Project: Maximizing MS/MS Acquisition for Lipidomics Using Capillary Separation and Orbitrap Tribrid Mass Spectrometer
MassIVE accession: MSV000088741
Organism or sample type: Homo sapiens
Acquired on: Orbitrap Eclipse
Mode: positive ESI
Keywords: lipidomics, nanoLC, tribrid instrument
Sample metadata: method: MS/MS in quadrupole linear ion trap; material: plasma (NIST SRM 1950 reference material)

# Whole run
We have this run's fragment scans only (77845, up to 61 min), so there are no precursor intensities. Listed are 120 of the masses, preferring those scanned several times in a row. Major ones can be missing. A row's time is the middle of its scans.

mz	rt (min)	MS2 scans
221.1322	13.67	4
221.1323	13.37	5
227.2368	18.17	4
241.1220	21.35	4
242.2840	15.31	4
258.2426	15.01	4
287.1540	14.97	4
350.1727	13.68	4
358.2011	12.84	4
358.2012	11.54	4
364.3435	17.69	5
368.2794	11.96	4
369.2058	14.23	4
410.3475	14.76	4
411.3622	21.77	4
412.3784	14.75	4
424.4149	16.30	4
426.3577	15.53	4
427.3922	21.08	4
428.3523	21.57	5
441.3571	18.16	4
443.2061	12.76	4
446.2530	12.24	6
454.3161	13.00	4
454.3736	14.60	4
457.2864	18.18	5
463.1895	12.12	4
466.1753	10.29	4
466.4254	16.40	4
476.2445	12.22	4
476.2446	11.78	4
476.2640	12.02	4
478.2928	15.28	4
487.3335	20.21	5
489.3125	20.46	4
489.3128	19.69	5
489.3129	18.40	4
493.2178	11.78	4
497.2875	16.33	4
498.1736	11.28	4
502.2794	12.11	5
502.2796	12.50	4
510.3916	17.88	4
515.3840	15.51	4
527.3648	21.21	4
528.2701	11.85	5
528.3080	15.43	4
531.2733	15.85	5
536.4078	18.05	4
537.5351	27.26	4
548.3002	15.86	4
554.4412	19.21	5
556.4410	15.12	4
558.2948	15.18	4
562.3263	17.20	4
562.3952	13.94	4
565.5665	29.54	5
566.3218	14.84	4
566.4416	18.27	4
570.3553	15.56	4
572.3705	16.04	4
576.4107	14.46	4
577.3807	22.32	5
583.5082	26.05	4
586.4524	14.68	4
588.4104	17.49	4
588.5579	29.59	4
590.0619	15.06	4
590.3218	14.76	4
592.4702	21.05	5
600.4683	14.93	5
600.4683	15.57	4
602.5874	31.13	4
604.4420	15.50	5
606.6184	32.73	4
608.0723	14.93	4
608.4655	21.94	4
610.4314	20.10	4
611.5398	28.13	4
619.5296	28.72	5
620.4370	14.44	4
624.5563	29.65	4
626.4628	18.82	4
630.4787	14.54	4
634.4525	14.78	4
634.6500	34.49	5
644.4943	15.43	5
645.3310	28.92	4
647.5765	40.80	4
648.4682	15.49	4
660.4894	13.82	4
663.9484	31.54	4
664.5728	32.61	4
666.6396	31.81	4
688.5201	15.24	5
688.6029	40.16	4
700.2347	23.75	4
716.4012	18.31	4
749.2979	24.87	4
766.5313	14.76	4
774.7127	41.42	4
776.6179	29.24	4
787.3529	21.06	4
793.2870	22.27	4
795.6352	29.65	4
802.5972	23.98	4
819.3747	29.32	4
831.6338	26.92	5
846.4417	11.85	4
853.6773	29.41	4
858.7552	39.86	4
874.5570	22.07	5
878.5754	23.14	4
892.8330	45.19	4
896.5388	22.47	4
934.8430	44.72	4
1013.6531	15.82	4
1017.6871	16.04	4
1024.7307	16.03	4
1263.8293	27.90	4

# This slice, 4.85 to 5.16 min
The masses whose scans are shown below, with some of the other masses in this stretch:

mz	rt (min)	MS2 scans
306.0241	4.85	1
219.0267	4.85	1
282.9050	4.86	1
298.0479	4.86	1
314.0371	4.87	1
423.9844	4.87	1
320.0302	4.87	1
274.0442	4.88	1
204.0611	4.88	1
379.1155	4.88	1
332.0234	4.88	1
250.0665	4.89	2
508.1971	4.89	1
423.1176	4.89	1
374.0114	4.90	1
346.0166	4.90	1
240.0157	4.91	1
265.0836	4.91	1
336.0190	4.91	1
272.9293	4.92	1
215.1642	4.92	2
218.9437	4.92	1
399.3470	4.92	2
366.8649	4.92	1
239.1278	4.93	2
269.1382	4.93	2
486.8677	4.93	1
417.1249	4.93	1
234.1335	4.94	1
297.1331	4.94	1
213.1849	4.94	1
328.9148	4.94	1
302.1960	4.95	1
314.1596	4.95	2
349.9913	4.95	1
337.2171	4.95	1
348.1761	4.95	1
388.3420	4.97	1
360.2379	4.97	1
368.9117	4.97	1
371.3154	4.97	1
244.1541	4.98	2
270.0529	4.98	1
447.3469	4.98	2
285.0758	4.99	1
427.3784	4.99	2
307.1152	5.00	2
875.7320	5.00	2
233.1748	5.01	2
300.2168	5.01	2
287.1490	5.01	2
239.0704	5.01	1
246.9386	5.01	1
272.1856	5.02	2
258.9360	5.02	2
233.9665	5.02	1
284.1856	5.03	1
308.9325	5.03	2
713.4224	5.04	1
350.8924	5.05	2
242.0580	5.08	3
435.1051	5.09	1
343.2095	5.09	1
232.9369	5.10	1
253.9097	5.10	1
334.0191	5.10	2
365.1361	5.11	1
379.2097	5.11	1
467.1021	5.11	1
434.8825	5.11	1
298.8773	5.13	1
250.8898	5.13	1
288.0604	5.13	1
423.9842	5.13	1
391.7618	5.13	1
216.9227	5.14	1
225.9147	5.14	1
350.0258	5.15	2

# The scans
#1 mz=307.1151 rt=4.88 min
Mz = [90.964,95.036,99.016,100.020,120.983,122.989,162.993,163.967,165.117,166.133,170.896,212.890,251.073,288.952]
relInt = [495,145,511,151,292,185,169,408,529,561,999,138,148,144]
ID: Ion formula probably C14H20NaO6+. This ion alone may not settle the call. Some main peaks are unassigned, so the spectrum may be mixed.

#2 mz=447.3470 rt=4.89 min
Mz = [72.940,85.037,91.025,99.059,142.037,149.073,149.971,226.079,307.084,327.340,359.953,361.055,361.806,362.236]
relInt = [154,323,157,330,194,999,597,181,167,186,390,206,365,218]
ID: Ion formula probably C28H47O4+. This scan alone may not settle the call. Some main peaks are unassigned, so the spectrum may be mixed.

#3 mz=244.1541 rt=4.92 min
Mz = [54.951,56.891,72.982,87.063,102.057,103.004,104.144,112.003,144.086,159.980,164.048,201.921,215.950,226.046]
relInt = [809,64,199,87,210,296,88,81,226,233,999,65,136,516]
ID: The ion is C12H22NO4+. This scan alone may not settle the call. Some main peaks are unassigned, so the spectrum may be mixed.

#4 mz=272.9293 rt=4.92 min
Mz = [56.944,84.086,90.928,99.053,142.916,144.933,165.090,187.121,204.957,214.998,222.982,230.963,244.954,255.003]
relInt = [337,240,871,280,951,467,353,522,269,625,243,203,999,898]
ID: Not annotated.

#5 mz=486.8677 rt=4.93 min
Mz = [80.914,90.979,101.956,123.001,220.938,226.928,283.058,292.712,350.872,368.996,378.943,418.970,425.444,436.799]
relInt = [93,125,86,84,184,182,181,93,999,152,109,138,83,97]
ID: Reads as inorganic or metal-containing ion.

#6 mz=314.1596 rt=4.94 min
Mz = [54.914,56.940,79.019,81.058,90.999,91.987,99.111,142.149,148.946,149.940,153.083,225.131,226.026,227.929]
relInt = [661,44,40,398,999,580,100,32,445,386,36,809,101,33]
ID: Ion formula probably C15H24NO6+. This scan alone may not settle the call. Some main peaks are unassigned, so the spectrum may be mixed.

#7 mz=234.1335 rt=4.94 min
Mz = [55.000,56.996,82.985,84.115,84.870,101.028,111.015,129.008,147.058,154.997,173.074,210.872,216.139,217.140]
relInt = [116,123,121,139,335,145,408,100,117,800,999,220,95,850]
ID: Ion formula probably C10H20NO5+. Some main peaks are unassigned, so the spectrum may be mixed.

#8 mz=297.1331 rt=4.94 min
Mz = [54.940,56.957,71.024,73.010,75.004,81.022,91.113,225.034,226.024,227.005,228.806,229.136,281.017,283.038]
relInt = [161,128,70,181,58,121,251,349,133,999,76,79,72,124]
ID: Ion formula probably C15H21O6+. This ion alone may not settle the call. Some main peaks are unassigned, so the spectrum may be mixed.

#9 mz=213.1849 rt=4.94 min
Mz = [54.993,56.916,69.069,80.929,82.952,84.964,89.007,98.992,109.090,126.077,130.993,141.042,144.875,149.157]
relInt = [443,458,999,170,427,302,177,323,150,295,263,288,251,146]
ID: The ion is C13H25O2+.

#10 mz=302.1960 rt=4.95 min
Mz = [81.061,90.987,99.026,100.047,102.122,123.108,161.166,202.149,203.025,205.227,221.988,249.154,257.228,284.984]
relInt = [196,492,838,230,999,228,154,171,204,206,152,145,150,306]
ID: Ion formula probably C15H28NO5+. Some main peaks are unassigned, so the spectrum may be mixed.

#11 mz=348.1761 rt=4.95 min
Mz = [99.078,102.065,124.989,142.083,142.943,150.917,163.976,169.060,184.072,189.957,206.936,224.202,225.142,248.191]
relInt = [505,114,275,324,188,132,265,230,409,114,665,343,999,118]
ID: Not annotated.

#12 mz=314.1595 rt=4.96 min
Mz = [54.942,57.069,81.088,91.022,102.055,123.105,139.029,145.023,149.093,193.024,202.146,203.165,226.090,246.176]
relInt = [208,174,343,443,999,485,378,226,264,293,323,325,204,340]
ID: Ion formula probably C15H24NO6+. Some main peaks are unassigned, so the spectrum may be mixed.

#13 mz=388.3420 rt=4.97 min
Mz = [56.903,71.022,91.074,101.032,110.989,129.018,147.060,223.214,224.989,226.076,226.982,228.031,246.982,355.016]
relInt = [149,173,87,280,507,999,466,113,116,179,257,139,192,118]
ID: Ion formula probably C22H46NO4+. Some main peaks are unassigned, so the spectrum may be mixed.

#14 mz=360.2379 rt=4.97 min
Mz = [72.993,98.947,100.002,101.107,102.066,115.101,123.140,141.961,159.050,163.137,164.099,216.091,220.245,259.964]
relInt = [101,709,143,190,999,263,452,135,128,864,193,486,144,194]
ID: No annotation.

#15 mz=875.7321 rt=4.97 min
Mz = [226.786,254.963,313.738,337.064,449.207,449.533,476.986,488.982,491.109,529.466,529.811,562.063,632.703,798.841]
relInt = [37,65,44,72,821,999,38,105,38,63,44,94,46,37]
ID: Ion formula probably C52H100NaO8+. This ion alone may not settle the call. Some main peaks are unassigned, so the spectrum may be mixed.

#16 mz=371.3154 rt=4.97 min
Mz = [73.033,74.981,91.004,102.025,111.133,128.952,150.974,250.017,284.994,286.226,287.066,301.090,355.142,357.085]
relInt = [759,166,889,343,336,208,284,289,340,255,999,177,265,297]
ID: Ion formula probably C22H43O4+. This ion alone may not settle the call. Some main peaks are unassigned, so the spectrum may be mixed.

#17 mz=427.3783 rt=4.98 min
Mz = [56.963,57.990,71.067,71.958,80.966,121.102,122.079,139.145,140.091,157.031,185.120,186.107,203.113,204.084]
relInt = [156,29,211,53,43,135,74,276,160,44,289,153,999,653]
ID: The ion is C26H51O4+. This scan alone may not settle the call. Some main peaks are unassigned, so the spectrum may be mixed.

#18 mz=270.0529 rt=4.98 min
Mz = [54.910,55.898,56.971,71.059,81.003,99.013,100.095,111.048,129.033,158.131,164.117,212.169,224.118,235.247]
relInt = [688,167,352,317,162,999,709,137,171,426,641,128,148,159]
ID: Losses from the precursor: C2H8NO4P to 129.033.

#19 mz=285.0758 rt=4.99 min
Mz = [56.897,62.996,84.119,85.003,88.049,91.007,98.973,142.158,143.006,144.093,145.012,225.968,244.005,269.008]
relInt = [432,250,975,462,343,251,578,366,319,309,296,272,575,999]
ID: Ion formula probably C16H13O5+. Some main peaks are unassigned, so the spectrum may be mixed.

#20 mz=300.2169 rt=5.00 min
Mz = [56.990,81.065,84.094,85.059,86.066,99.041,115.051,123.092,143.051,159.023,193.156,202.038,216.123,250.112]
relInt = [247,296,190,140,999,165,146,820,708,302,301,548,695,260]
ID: Ion formula probably C16H30NO4+. This scan alone may not settle the call. Some main peaks are unassigned, so the spectrum may be mixed.

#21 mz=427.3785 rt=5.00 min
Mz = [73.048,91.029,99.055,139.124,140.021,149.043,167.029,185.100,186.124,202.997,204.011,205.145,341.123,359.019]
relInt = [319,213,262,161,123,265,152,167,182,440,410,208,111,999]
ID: The ion is C26H51O4+. This scan alone may not settle the call. Some main peaks are unassigned, so the spectrum may be mixed.

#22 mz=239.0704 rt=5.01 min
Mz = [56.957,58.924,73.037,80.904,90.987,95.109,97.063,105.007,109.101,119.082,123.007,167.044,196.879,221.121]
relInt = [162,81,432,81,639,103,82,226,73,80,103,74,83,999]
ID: Unknown.

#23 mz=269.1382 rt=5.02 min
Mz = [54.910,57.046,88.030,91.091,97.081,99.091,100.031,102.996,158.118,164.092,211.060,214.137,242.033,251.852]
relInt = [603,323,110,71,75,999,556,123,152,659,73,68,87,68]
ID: Not annotated.

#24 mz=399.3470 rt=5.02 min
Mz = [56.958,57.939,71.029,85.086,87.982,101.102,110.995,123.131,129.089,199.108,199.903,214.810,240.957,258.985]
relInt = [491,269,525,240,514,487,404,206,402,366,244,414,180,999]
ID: Ion formula probably C24H47O4+. This scan alone may not settle the call. Some main peaks are unassigned, so the spectrum may be mixed.

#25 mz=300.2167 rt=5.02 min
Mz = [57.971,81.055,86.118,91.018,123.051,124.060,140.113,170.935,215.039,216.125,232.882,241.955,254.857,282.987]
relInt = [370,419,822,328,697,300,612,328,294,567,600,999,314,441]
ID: Ion formula probably C16H30NO4+. This scan alone may not settle the call. Some main peaks are unassigned, so the spectrum may be mixed.

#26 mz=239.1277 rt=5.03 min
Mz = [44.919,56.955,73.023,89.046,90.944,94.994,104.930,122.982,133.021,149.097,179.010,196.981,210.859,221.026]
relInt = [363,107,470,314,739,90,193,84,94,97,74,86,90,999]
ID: Not annotated.

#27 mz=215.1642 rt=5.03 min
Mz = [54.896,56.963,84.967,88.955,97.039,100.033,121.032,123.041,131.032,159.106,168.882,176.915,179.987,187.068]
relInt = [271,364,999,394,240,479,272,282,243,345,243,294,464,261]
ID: Unknown.

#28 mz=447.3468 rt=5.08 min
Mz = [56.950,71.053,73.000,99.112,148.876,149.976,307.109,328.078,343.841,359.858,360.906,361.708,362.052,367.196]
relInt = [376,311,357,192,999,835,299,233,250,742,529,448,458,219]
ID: Ion formula probably C28H47O4+. Some main peaks are unassigned, so the spectrum may be mixed.

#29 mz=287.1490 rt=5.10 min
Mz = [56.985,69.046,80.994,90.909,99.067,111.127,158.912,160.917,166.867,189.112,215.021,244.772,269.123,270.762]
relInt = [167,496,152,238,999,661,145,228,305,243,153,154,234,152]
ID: Not annotated.

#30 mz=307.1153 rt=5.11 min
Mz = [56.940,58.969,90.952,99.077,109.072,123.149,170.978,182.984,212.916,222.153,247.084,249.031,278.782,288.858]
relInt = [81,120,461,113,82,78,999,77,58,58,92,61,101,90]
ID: Ion formula probably C14H20NaO6+. This ion alone may not settle the call. Some main peaks are unassigned, so the spectrum may be mixed.

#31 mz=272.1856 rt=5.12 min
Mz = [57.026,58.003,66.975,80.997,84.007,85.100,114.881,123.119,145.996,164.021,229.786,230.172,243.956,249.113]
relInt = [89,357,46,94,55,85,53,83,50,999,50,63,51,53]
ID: Ion formula probably C14H26NO4+. Some main peaks are unassigned, so the spectrum may be mixed.

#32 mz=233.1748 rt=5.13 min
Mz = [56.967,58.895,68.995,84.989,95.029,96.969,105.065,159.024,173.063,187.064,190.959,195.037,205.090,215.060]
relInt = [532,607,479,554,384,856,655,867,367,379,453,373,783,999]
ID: No annotation.

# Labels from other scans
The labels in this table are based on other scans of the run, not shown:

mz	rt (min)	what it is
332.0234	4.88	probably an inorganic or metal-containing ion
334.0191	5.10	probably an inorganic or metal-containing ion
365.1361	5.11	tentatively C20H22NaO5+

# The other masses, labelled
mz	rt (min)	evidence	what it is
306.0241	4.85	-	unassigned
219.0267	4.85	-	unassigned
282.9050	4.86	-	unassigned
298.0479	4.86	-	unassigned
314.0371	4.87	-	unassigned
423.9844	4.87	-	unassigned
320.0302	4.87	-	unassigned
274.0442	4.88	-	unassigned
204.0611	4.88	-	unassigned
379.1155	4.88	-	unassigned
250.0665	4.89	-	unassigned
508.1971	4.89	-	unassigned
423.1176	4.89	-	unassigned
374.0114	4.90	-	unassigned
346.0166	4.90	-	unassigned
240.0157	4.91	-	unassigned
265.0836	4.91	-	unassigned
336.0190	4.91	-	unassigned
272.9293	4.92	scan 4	unassigned
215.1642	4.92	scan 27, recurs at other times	unassigned (perhaps background, or a peak's tail)
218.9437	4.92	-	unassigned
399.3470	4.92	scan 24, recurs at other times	tentatively C24H47O4+ (the spectrum may be mixed) (perhaps background, or a peak's tail)
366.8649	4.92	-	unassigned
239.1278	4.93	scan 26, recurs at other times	unassigned (perhaps background, or a peak's tail)
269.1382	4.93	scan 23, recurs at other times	unassigned (perhaps background, or a peak's tail)
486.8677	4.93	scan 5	probably an inorganic or metal-containing ion
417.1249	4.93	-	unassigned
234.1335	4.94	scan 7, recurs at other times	tentatively C10H20NO5+ (the spectrum may be mixed) (perhaps background, or a peak's tail)
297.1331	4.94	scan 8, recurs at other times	tentatively C15H21O6+ (the spectrum may be mixed) (perhaps background, or a peak's tail)
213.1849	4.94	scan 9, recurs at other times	probably C13H25O2+ (perhaps background, or a peak's tail)
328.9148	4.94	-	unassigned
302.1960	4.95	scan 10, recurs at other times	tentatively C15H28NO5+ (the spectrum may be mixed) (perhaps background, or a peak's tail)
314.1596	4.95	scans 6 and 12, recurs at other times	tentatively C15H24NO6+ (the spectrum may be mixed) (perhaps background, or a peak's tail)
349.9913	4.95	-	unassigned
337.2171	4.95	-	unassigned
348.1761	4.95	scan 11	unassigned
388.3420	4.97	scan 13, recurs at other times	tentatively C22H46NO4+ (the spectrum may be mixed) (perhaps background, or a peak's tail)
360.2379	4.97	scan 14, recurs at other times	unassigned (perhaps background, or a peak's tail)
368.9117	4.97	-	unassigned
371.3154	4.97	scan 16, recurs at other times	tentatively C22H43O4+ (the spectrum may be mixed) (perhaps background, or a peak's tail)
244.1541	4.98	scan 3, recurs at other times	probably C12H22NO4+ (the spectrum may be mixed) (perhaps background, or a peak's tail)
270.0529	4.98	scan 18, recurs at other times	unassigned (perhaps background, or a peak's tail)
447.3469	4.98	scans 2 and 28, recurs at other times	tentatively C28H47O4+ (the spectrum may be mixed) (perhaps background, or a peak's tail)
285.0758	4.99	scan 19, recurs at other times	tentatively C16H13O5+ (the spectrum may be mixed) (perhaps background, or a peak's tail)
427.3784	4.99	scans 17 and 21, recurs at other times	probably C26H51O4+ (the spectrum may be mixed) (perhaps background, or a peak's tail)
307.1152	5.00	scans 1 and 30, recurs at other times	tentatively C14H20NaO6+ (the spectrum may be mixed) (perhaps background, or a peak's tail)
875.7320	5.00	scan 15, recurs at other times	tentatively C52H100NaO8+ (the spectrum may be mixed) (perhaps background, or a peak's tail)
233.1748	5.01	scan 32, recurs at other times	unassigned (perhaps background, or a peak's tail)
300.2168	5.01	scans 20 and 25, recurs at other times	tentatively C16H30NO4+ (the spectrum may be mixed) (perhaps background, or a peak's tail)
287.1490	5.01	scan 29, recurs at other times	unassigned (perhaps background, or a peak's tail)
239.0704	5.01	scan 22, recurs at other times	unassigned (perhaps background, or a peak's tail)
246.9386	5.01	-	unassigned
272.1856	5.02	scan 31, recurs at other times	tentatively C14H26NO4+ (the spectrum may be mixed) (perhaps background, or a peak's tail)
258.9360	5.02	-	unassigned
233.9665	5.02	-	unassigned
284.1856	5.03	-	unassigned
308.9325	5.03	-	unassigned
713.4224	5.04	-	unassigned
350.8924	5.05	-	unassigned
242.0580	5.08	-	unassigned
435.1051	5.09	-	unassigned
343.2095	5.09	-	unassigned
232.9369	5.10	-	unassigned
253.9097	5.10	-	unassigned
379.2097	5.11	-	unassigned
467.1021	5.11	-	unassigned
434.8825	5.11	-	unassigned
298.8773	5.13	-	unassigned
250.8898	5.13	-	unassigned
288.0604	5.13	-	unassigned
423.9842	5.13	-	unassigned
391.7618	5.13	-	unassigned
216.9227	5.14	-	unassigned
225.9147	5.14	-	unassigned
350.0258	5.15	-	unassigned